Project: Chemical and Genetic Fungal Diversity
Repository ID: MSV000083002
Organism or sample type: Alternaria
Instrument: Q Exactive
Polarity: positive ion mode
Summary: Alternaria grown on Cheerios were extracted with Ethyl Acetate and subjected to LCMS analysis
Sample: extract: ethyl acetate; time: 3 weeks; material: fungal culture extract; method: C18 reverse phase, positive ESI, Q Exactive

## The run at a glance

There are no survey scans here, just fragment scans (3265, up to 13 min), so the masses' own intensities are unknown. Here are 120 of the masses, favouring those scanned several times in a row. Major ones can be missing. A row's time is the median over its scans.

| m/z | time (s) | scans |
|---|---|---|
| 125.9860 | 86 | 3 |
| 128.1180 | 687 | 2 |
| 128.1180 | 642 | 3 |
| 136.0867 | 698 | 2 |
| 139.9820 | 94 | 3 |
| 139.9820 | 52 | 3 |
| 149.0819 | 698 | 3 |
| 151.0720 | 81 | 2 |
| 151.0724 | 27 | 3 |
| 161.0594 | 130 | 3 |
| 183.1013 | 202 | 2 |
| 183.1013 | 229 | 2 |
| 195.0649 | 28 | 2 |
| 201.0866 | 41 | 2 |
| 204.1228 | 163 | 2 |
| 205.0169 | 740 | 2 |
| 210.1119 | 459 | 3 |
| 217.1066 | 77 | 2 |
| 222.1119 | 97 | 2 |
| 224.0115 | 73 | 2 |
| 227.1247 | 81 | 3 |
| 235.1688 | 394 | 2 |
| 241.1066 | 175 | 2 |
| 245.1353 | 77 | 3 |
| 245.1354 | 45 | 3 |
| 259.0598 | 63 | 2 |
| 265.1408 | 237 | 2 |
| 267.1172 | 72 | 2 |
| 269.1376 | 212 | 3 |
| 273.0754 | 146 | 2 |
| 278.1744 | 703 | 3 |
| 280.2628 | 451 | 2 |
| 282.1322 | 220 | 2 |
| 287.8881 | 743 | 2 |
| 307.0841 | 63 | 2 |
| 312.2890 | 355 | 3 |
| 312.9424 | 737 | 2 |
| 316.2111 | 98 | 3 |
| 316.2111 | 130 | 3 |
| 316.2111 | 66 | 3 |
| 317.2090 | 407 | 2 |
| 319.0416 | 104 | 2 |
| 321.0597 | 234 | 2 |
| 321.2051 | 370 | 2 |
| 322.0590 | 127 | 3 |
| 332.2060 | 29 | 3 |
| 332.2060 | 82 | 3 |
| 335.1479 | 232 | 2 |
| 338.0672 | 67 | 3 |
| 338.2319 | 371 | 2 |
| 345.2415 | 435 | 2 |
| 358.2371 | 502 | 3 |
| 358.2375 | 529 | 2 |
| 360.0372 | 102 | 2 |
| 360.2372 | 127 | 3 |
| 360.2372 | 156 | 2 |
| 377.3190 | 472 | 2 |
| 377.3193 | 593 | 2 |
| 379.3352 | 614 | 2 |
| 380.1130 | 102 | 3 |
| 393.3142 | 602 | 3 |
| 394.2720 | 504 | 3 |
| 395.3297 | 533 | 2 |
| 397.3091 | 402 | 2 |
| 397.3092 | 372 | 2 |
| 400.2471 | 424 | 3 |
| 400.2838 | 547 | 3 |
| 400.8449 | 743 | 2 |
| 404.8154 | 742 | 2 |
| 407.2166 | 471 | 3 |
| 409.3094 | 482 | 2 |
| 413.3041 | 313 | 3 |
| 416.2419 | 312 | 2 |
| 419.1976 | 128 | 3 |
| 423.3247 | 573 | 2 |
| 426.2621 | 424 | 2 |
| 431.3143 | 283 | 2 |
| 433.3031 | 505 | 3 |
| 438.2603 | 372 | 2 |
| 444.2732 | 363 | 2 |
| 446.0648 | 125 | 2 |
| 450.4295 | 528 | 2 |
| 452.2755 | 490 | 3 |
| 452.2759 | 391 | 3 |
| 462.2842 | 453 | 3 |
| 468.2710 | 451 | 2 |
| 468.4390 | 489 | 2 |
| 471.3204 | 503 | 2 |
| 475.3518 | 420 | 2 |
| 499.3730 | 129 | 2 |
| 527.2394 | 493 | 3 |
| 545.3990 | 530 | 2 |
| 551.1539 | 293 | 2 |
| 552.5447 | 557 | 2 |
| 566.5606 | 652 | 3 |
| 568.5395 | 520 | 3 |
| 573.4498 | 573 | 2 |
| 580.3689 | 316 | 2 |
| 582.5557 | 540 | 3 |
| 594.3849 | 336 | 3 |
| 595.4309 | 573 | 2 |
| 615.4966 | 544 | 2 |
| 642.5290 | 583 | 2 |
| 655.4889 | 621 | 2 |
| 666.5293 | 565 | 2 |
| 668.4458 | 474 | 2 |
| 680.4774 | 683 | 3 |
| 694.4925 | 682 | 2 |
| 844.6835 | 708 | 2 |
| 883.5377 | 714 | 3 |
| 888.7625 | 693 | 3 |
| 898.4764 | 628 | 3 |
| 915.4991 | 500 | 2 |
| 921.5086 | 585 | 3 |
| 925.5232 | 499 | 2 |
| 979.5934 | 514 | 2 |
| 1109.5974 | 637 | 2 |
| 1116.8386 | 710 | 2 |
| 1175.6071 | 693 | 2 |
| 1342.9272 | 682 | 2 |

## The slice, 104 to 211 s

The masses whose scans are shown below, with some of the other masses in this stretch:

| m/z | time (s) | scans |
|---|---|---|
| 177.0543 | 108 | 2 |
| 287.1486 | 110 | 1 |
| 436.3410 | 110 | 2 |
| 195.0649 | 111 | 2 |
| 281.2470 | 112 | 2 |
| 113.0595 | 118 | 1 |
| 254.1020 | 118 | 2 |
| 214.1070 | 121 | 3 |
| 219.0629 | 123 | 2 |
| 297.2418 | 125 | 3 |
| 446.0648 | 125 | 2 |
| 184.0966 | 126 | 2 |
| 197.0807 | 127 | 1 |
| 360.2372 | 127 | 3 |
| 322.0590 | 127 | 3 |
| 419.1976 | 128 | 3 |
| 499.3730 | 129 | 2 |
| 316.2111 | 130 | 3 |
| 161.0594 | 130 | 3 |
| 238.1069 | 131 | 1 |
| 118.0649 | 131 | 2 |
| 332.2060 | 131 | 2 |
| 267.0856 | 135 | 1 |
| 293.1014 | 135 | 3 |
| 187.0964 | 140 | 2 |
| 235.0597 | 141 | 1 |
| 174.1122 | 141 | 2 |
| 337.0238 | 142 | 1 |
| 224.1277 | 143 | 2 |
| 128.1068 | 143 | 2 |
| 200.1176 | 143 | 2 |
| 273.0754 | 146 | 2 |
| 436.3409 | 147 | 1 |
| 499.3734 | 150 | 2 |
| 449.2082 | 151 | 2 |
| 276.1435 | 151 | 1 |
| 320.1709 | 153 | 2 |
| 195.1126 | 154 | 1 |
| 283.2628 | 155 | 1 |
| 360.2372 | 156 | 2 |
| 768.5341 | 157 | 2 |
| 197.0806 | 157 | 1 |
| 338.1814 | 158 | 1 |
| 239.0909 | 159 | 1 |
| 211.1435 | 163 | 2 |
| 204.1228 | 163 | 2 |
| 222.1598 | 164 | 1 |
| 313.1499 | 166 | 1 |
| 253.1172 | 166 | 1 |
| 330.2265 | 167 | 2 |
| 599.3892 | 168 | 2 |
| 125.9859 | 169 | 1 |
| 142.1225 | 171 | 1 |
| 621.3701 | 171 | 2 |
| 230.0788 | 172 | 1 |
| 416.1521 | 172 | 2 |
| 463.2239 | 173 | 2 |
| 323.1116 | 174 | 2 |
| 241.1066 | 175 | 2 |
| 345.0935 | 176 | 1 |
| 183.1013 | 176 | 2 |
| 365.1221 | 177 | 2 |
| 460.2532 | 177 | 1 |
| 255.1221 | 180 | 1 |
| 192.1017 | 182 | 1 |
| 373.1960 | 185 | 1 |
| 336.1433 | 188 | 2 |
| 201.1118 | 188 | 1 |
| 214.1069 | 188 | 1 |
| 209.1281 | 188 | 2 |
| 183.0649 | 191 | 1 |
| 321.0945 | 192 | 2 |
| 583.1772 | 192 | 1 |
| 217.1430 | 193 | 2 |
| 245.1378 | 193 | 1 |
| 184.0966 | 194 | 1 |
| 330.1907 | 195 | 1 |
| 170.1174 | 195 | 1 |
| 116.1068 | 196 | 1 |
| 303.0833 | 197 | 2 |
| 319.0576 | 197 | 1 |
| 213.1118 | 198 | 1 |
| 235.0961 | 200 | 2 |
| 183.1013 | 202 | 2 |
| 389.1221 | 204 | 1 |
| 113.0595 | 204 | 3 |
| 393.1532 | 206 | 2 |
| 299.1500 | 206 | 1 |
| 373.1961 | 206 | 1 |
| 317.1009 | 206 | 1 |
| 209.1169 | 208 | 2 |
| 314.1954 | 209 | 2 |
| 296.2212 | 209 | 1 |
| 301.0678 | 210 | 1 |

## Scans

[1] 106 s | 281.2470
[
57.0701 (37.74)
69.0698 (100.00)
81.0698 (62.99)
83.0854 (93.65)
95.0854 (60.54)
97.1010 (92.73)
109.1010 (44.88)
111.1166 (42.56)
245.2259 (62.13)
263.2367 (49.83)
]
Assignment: Composition C18H33O2+; not identified further. Likely class: Fatty Acyls.
Annotated peaks:
263.2367: C18H31O+
245.2259: C18H29+
111.1166: C8H15+
109.1010: C8H13+
97.1010: C7H13+
95.0854: C7H11+
83.0854: C6H11+
81.0698: C6H9+
69.0698: C5H9+
57.0701: C4H9+

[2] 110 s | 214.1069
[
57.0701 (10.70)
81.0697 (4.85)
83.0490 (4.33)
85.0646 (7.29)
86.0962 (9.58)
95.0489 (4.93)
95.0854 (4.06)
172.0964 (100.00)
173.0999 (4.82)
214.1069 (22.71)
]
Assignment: Composition C10H16NO4+; not identified further.
Annotated peaks:
214.1069: C10H16NO4+ precursor
172.0964: C8H14NO3+
95.0854: C7H11+
95.0489: C6H7O+
85.0646: C5H9O+
83.0490: C5H7O+
81.0697: C6H9+
57.0701: C4H9+

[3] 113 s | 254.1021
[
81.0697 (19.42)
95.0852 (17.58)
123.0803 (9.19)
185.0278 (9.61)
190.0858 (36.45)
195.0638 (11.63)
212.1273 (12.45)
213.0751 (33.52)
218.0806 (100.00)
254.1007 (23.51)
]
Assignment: Composition C12H16NO5+; not identified further.
Annotated peaks:
254.1007: C12H16NO5+ precursor
218.0806: C12H12NO3+
213.0751: C10H13O5+
190.0858: C11H12NO2+
123.0803: C8H11O+
95.0852: C7H11+
81.0697: C6H9+

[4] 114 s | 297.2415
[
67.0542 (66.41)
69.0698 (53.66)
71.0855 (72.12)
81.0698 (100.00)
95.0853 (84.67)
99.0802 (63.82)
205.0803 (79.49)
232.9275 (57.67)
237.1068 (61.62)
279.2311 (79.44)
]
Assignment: Composition C18H33O3+; not identified further.
Annotated peaks:
279.2311: C18H31O2+
99.0802: C6H11O+
95.0853: C7H11+
81.0698: C6H9+
71.0855: C5H11+
69.0698: C5H9+
67.0542: C5H7+

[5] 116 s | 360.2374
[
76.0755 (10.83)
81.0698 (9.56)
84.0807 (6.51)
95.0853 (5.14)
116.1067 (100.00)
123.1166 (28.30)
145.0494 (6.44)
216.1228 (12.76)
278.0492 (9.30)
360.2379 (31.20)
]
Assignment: Ion C18H34NO6+, likely [M+H]+ of C18H33NO6; structure open.
Annotated peaks:
360.2379: C18H34NO6+ precursor
216.1228: C10H18NO4+
145.0494: C6H9O4+
123.1166: C9H15+
116.1067: C6H14NO+
95.0853: C7H11+
84.0807: C5H10N+
81.0698: C6H9+
76.0755: C3H10NO+

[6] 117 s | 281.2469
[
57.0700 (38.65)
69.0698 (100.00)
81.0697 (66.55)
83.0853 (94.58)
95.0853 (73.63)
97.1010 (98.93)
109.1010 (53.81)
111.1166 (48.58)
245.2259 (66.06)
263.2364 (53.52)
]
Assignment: Composition C18H33O2+; not identified further. Likely class: Fatty Acyls.
Annotated peaks:
263.2364: C18H31O+
245.2259: C18H29+
111.1166: C8H15+
109.1010: C8H13+
97.1010: C7H13+
95.0853: C7H11+
83.0853: C6H11+
81.0697: C6H9+
69.0698: C5H9+
57.0700: C4H9+

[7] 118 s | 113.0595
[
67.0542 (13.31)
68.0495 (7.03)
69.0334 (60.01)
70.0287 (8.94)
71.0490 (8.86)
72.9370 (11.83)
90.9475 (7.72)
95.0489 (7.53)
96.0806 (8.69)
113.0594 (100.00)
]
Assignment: Composition C6H9O2+; not identified further.
Annotated peaks:
113.0594: C6H9O2+ precursor
95.0489: C6H7O+
71.0490: C4H7O+
69.0334: C4H5O+
67.0542: C5H7+
Chance of each structure for C6H10O3 [M+H-H2O]+:
(Hydroxyethyl)methacrylate, C=C(C)C(=O)OCCO: 0.14
other: 0.86

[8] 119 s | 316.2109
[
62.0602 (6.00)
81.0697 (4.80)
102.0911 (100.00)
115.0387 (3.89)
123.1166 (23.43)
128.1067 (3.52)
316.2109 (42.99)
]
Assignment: Ion C16H30NO5+, likely [M+H]+ of C16H29NO5; structure open. Likely class: Fatty Acyls.
Annotated peaks:
316.2109: C16H30NO5+ precursor
123.1166: C9H15+
102.0911: C5H12NO+
81.0697: C6H9+
62.0602: C2H8NO+
Chance of each structure for C16H29NO5 [M+H]+:
COC(=O)CCC(=O)OCCN1C(C)(C)CC(O)CC1(C)C: 0.11
CC1(C)CC(OC(=O)CCCC(=O)O)CC(C)(C)N1CCO (in silico): 0.03
COC(=O)CCC(=O)OC1CC(C)(C)N(CCO)C(C)(C)C1 (in silico): 0.03
other: 0.83

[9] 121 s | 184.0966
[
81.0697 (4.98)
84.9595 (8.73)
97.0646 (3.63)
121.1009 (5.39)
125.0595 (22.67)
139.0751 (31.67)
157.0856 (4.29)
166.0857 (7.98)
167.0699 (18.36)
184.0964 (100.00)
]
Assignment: Ion C9H14NO3+, likely [M+H]+ of C9H13NO3; structure open.
Annotated peaks:
184.0964: C9H14NO3+ precursor
167.0699: C9H11O3+
166.0857: C9H12NO2+
157.0856: C8H13O3+
139.0751: C8H11O2+
125.0595: C7H9O2+
97.0646: C6H9O+
81.0697: C6H9+
Chance of each structure for C9H13NO3 [M+H]+:
3-Aipta, CC(=O)C1=C(O)C(C(C)C)NC1=O: 0.20
other: 0.80

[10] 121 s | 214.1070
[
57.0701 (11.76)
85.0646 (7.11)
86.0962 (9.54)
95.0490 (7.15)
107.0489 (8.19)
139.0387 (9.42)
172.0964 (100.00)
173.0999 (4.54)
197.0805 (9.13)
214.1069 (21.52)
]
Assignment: Composition C10H16NO4+; not identified further.
Annotated peaks:
214.1069: C10H16NO4+ precursor
197.0805: C10H13O4+
172.0964: C8H14NO3+
139.0387: C7H7O3+
107.0489: C7H7O+
95.0490: C6H7O+
85.0646: C5H9O+
57.0701: C4H9+

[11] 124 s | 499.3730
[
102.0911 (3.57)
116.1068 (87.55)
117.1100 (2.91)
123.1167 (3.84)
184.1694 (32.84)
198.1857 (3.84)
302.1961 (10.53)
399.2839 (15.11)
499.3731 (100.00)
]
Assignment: Ion C27H51N2O6+, likely [M+H]+ of C27H50N2O6; structure open.
Annotated peaks:
499.3731: C27H51N2O6+ precursor
399.2839: C21H39N2O5+
302.1961: C15H28NO5+
198.1857: C12H24NO+
184.1694: C11H22NO+
123.1167: C9H15+
116.1068: C6H14NO+
102.0911: C5H12NO+

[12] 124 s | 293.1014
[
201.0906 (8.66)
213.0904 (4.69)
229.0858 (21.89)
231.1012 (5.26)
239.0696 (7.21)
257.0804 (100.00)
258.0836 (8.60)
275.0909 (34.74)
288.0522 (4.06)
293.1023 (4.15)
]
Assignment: Altenuene, C15H16O6, [M+H]+, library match (level 2). SMILES COc1cc(O)c2c(c1)C1=CC(O)C(O)CC1(C)OC2=O. Class: Organoheterocyclic compounds > Benzopyrans.
Annotated peaks:
293.1023: C15H17O6+ precursor
275.0909: C15H15O5+
257.0804: C15H13O4+
239.0696: C15H11O3+
231.1012: C14H15O3+
229.0858: C14H13O3+
213.0904: C14H13O2+
201.0906: C13H13O2+

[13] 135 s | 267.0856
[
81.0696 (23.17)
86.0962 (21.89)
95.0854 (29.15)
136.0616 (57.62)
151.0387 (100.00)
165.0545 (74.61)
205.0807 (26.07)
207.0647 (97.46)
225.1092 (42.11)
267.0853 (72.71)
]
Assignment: Neutral losses: C2H4O2 to 207.0647. Small ions: 136.0616 C5H6N5+, 95.0854 C7H11+, 86.0962 C5H12N+, 81.0696 C6H9+.

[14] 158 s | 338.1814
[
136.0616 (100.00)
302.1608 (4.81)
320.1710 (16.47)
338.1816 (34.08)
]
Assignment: Ion C15H24N5O4+, likely [M+H]+ of C15H23N5O4; structure open.
Annotated peaks:
338.1816: C15H24N5O4+ precursor
320.1710: C15H22N5O3+
302.1608: C15H20N5O2+
136.0616: C5H6N5+

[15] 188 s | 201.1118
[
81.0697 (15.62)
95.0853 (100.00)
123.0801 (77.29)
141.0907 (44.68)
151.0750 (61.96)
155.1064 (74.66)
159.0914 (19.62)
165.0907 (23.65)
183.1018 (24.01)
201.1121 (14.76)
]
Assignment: Composition C10H17O4+; not identified further.
Annotated peaks:
201.1121: C10H17O4+ precursor
183.1018: C10H15O3+
165.0907: C10H13O2+
155.1064: C9H15O2+
151.0750: C9H11O2+
141.0907: C8H13O2+
123.0801: C8H11O+
95.0853: C7H11+
81.0697: C6H9+

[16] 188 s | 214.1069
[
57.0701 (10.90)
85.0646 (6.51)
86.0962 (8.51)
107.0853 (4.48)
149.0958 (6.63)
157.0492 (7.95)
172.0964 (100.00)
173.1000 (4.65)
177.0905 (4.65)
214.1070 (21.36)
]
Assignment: Composition C10H16NO4+; not identified further.
Annotated peaks:
214.1070: C10H16NO4+ precursor
172.0964: C8H14NO3+
157.0492: C7H9O4+
107.0853: C8H11+
86.0962: C5H12N+
85.0646: C5H9O+
57.0701: C4H9+

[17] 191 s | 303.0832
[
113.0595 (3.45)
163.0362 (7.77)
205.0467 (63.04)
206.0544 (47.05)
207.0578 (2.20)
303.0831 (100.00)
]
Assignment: Ion C14H16NaO6+, likely [M+Na]+ of C14H16O6; structure open.
Annotated peaks:
303.0831: C14H16NaO6+ precursor
206.0544: C9H11NaO4+•
205.0467: C9H10NaO4+
163.0362: C7H8NaO3+
113.0595: C6H9O2+
Chance of each structure for C14H16O6 [M+Na]+:
COc1cc(C(C)(O)C2OC(=O)C=C2C)oc(=O)c1C (in silico): 0.14
COC1=CC(=O)OC2(C)C1C1C(OC)=CC(=O)OC12C: 0.04
other: 0.82

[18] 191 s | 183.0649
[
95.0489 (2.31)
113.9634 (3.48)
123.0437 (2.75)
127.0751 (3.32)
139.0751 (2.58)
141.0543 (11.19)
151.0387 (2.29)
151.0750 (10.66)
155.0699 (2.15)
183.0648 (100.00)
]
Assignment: Ion C9H11O4+, likely [M+H]+ of C9H10O4; structure open.
Annotated peaks:
183.0648: C9H11O4+ precursor
155.0699: C8H11O3+
151.0387: C8H7O3+
141.0543: C7H9O3+
139.0751: C8H11O2+
127.0751: C7H11O2+
123.0437: C7H7O2+
95.0489: C6H7O+

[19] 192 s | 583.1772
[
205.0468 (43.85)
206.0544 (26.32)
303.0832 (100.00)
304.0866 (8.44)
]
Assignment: Appears at about the same time as scan 17, and together they fit one molecule, C14H16O6, as [M+Na]+ there and [2M+Na]+ here. That would make the ion C28H32NaO12+.
Annotated peaks:
303.0832: C14H16NaO6+
206.0544: C9H11NaO4+•
205.0468: C9H10NaO4+

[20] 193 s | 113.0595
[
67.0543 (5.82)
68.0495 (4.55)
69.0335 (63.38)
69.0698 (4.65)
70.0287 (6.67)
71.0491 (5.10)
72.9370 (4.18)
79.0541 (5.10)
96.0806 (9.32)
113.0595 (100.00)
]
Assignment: Composition C6H9O2+; not identified further. May be an in-source fragment.
Annotated peaks:
113.0595: C6H9O2+ precursor
71.0491: C4H7O+
69.0698: C5H9+
69.0335: C4H5O+
67.0543: C5H7+

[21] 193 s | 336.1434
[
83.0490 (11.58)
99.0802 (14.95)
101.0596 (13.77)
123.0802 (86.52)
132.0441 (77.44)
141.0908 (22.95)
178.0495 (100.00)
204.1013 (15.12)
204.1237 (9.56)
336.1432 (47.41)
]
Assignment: Ion C17H22NO6+, likely [M+H]+ of C17H21NO6; structure open.
Annotated peaks:
336.1432: C17H22NO6+ precursor
204.1013: C12H14NO2+
178.0495: C9H8NO3+
141.0908: C8H13O2+
132.0441: C8H6NO+
123.0802: C8H11O+
101.0596: C5H9O2+
99.0802: C6H11O+
83.0490: C5H7O+

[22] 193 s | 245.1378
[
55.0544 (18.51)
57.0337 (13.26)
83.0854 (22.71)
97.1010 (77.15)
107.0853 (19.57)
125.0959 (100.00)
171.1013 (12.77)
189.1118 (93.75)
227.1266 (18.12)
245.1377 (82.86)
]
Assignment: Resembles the [M+H]+ spectrum of Diethyl 2-methyl-3-oxosuccinate (CCOC(=O)C(=O)C(C)C(=O)OCC, m/z 203.0914); the precursor differs by +C3H6. Likely C12H20O5, observed as [M+H]+. The scaffold is a hypothesis.
Annotated peaks:
245.1377: C12H21O5+ precursor
189.1118: C9H17O4+
171.1013: C9H15O3+
125.0959: C8H13O+
107.0853: C8H11+
97.1010: C7H13+
83.0854: C6H11+
57.0337: C3H5O+
55.0544: C4H7+

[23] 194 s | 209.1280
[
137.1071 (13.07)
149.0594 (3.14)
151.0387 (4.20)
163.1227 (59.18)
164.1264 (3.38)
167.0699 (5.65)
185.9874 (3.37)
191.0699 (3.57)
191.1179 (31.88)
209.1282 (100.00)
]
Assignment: Composition C11H17N2O2+; not identified further.
Annotated peaks:
209.1282: C11H17N2O2+ precursor
191.1179: C11H15N2O+
163.1227: C10H15N2+
149.0594: C9H9O2+
137.1071: C8H13N2+

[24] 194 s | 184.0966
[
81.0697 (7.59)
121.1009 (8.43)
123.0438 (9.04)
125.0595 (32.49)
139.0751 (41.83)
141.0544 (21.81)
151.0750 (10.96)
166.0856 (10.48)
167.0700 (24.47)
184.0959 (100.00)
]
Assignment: Ion C9H14NO3+, likely [M+H]+ of C9H13NO3; structure open.
Annotated peaks:
184.0959: C9H14NO3+ precursor
167.0700: C9H11O3+
166.0856: C9H12NO2+
141.0544: C7H9O3+
139.0751: C8H11O2+
125.0595: C7H9O2+
123.0438: C7H7O2+
81.0697: C6H9+
Chance of each structure for C9H13NO3 [M+H]+:
3-Aipta, CC(=O)C1=C(O)C(C(C)C)NC1=O: 0.19
other: 0.81

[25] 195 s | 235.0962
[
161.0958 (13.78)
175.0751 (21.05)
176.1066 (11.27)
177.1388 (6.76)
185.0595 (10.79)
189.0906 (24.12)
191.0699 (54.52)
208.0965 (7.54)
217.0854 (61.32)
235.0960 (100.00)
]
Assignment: Ion C13H15O4+, likely [M+H]+ of C13H14O4; structure open.
Annotated peaks:
235.0960: C13H15O4+ precursor
217.0854: C13H13O3+
191.0699: C11H11O3+
189.0906: C12H13O2+
185.0595: C12H9O2+
175.0751: C11H11O2+
161.0958: C11H13O+

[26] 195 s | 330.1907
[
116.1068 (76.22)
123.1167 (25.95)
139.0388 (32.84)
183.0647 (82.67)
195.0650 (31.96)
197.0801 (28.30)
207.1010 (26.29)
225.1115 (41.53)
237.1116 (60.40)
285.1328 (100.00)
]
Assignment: Composition C16H28NO6+; not identified further.
Annotated peaks:
285.1328: C14H21O6+
237.1116: C13H17O4+
225.1115: C12H17O4+
197.0801: C10H13O4+
183.0647: C9H11O4+
139.0388: C7H7O3+
123.1167: C9H15+

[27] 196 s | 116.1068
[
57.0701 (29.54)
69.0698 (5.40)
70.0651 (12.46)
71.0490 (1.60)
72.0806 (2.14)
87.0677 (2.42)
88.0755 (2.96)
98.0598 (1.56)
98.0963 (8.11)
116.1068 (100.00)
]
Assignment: Composition C6H14NO+; not identified further.
Annotated peaks:
116.1068: C6H14NO+ precursor
98.0963: C6H12N+
88.0755: C4H10NO+
72.0806: C4H10N+
71.0490: C4H7O+
70.0651: C4H8N+
69.0698: C5H9+
57.0701: C4H9+

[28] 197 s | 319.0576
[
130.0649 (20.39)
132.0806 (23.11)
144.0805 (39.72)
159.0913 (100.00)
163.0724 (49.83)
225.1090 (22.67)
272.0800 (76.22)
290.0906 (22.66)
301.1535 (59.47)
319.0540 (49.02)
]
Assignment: Appears at about the same time as scan 17, and together they fit one molecule, C14H16O6, as [M+Na]+ there and [M+K]+ here. From this scan alone: Small ions: 159.0913 C10H11N2+, 144.0805 C10H10N+, 132.0806 C9H10N+, 130.0649 C9H8N+.

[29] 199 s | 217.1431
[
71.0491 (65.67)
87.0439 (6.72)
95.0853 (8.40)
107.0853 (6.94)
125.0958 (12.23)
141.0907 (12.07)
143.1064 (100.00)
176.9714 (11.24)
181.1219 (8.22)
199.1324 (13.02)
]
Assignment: Ion C11H21O4+, likely [M+H]+ of C11H20O4; structure open.
Annotated peaks:
199.1324: C11H19O3+
181.1219: C11H17O2+
143.1064: C8H15O2+
141.0907: C8H13O2+
125.0958: C8H13O+
107.0853: C8H11+
95.0853: C7H11+
87.0439: C4H7O2+
71.0491: C4H7O+

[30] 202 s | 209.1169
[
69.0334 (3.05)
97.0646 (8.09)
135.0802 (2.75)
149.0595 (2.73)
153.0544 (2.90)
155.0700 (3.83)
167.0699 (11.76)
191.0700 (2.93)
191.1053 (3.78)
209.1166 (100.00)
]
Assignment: Composition C12H17O3+; not identified further.
Annotated peaks:
209.1166: C12H17O3+ precursor
191.1053: C12H15O2+
167.0699: C9H11O3+
155.0700: C8H11O3+
153.0544: C8H9O3+
149.0595: C9H9O2+
135.0802: C9H11O+
97.0646: C6H9O+
69.0334: C4H5O+

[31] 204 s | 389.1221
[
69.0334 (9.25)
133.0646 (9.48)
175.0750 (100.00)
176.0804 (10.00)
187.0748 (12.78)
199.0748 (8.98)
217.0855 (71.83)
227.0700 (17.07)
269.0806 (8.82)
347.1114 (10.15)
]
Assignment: Ion C20H21O8+, likely [M+H]+ of C20H20O8; structure open.
Annotated peaks:
347.1114: C18H19O7+
269.0806: C16H13O4+
227.0700: C14H11O3+
217.0855: C13H13O3+
199.0748: C13H11O2+
187.0748: C12H11O2+
175.0750: C11H11O2+
133.0646: C9H9O+
69.0334: C4H5O+
Chance of each structure for C20H20O8 [M+H]+:
Epoxyquinol B, CC1OC2C3=C(C(=O)C4OC4C3O)C1C1C(C)OC=C3C(O)C4OC4C(=O)C321: 0.14
other: 0.86

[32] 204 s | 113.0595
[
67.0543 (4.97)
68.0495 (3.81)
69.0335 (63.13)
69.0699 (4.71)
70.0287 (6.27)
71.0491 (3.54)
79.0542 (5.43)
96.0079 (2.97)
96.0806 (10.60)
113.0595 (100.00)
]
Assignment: Composition C6H9O2+; not identified further.
Annotated peaks:
113.0595: C6H9O2+ precursor
71.0491: C4H7O+
69.0699: C5H9+
69.0335: C4H5O+
67.0543: C5H7+
Chance of each structure for C6H10O3 [M+H-H2O]+:
(Hydroxyethyl)methacrylate, C=C(C)C(=O)OCCO: 0.39
other: 0.61

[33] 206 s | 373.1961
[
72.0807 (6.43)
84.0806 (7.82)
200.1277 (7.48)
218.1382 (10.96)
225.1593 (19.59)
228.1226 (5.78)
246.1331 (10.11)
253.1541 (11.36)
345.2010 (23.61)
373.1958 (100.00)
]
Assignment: Ion C17H29N2O7+, likely [M+H]+ of C17H28N2O7; structure open.
Annotated peaks:
373.1958: C17H29N2O7+ precursor
345.2010: C16H29N2O6+
253.1541: C13H21N2O3+
246.1331: C11H20NO5+
228.1226: C11H18NO4+
225.1593: C12H21N2O2+
218.1382: C10H20NO4+
200.1277: C10H18NO3+
84.0806: C5H10N+
72.0807: C4H10N+

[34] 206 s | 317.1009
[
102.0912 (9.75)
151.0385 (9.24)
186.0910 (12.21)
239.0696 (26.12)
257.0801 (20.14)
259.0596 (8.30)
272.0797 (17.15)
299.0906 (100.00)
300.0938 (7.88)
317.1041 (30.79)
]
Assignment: Ion C17H17O6+, likely [M+H]+ of C17H16O6; structure open.
Annotated peaks:
317.1041: C17H17O6+ precursor
299.0906: C17H15O5+
259.0596: C14H11O5+
257.0801: C15H13O4+
239.0696: C15H11O3+
151.0385: C8H7O3+
Chance of each structure for C17H16O6 [M+H]+:
COc1cc(O)c2c(O)c3c(cc2c1)CC(CC(C)=O)OC3=O: 0.13
CC1(O)CC(=O)c2c(Cc3cc(O)cc(O)c3)cc(O)cc2O1: 0.03
other: 0.84

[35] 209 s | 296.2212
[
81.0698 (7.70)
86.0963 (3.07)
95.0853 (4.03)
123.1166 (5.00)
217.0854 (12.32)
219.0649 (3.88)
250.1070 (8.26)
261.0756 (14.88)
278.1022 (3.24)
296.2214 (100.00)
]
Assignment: Tentative composition C17H30NO3+.

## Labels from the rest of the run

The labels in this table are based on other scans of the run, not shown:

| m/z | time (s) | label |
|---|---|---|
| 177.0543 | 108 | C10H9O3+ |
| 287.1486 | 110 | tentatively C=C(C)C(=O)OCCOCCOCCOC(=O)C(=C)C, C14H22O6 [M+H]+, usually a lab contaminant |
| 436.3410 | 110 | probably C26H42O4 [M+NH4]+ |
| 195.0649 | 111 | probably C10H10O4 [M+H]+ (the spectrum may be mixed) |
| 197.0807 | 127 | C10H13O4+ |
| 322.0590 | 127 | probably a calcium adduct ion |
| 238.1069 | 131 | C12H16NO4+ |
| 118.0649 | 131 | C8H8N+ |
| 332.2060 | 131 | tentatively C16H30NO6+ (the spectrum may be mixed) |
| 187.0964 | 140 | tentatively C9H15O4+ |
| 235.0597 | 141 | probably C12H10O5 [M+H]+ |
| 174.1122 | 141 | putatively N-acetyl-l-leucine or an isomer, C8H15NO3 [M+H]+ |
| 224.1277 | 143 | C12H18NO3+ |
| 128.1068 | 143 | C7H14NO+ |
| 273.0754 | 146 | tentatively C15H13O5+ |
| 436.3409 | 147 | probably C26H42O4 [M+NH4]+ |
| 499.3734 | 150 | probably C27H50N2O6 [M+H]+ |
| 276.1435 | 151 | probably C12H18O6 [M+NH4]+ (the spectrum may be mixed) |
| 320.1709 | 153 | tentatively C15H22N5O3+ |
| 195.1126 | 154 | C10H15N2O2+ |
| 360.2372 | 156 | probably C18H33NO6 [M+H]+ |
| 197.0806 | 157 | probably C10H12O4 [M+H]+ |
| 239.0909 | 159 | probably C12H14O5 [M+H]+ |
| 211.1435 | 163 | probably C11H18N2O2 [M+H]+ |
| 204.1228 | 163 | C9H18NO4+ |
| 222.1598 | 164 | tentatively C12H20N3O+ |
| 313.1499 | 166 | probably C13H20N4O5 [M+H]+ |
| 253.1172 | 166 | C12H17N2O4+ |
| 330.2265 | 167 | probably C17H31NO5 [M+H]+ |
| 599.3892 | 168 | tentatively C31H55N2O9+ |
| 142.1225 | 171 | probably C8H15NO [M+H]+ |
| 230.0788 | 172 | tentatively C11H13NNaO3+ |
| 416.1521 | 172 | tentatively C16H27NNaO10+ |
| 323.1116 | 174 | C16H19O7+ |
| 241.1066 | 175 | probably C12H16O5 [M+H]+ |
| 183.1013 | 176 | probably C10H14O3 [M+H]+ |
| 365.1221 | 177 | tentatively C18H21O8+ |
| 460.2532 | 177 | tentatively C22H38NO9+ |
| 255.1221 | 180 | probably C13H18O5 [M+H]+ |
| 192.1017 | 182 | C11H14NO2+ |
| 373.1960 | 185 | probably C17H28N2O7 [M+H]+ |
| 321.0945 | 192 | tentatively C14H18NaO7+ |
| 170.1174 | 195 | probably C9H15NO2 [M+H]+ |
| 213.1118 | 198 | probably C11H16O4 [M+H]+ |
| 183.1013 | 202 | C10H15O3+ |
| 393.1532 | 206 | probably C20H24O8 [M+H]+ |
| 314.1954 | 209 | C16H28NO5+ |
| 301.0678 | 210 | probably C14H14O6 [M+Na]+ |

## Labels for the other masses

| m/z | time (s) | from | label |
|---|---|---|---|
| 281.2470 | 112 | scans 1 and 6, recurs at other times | C18H33O2+ (perhaps background, or a peak's tail) |
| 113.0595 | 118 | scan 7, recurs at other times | C6H9O2+ (perhaps background, or a peak's tail) |
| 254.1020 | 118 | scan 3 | C12H16NO5+ |
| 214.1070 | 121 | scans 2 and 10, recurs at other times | C10H16NO4+ (perhaps background, or a peak's tail) |
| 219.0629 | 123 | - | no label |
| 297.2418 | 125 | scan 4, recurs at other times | C18H33O3+ (perhaps background, or a peak's tail) |
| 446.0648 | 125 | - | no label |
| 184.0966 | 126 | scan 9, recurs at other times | probably C9H13NO3 [M+H]+ (perhaps background, or a peak's tail) |
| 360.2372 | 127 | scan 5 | probably C18H33NO6 [M+H]+ |
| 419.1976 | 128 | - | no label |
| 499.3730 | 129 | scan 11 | probably C27H50N2O6 [M+H]+ |
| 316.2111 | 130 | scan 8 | probably C16H29NO5 [M+H]+ |
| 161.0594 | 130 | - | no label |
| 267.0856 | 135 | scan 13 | no label |
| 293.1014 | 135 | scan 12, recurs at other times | putatively Altenuene, C15H16O6 [M+H]+ (perhaps background, or a peak's tail) |
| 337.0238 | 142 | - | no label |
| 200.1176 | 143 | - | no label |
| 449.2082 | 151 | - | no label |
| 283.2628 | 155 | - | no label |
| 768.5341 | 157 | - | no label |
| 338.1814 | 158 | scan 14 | probably C15H23N5O4 [M+H]+ |
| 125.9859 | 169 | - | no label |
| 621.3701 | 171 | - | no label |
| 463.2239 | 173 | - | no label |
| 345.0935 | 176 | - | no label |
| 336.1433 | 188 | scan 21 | probably C17H21NO6 [M+H]+ |
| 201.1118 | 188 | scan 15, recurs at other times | C10H17O4+ (perhaps background, or a peak's tail) |
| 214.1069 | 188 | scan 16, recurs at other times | C10H16NO4+ (perhaps background, or a peak's tail) |
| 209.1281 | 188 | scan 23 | C11H17N2O2+ |
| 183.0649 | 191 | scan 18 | probably C9H10O4 [M+H]+ |
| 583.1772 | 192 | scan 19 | C28H32NaO12+ |
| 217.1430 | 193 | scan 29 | probably C11H20O4 [M+H]+ |
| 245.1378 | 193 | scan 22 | probably C12H20O5 [M+H]+ |
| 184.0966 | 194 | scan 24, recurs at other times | probably C9H13NO3 [M+H]+ (perhaps background, or a peak's tail) |
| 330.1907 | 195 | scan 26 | C16H28NO6+ |
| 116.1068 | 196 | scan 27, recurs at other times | C6H14NO+ (perhaps background, or a peak's tail) |
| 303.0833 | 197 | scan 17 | probably C14H16O6 [M+Na]+ |
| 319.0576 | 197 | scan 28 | no label |
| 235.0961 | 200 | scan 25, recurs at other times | probably C13H14O4 [M+H]+ (perhaps background, or a peak's tail) |
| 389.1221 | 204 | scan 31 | probably C20H20O8 [M+H]+ |
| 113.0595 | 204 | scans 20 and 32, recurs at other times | C6H9O2+ (perhaps background, or a peak's tail) |
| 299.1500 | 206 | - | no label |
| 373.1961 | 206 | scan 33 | probably C17H28N2O7 [M+H]+ |
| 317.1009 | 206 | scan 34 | probably C17H16O6 [M+H]+ |
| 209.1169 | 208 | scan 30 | C12H17O3+ |
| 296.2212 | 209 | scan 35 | tentatively C17H30NO3+ |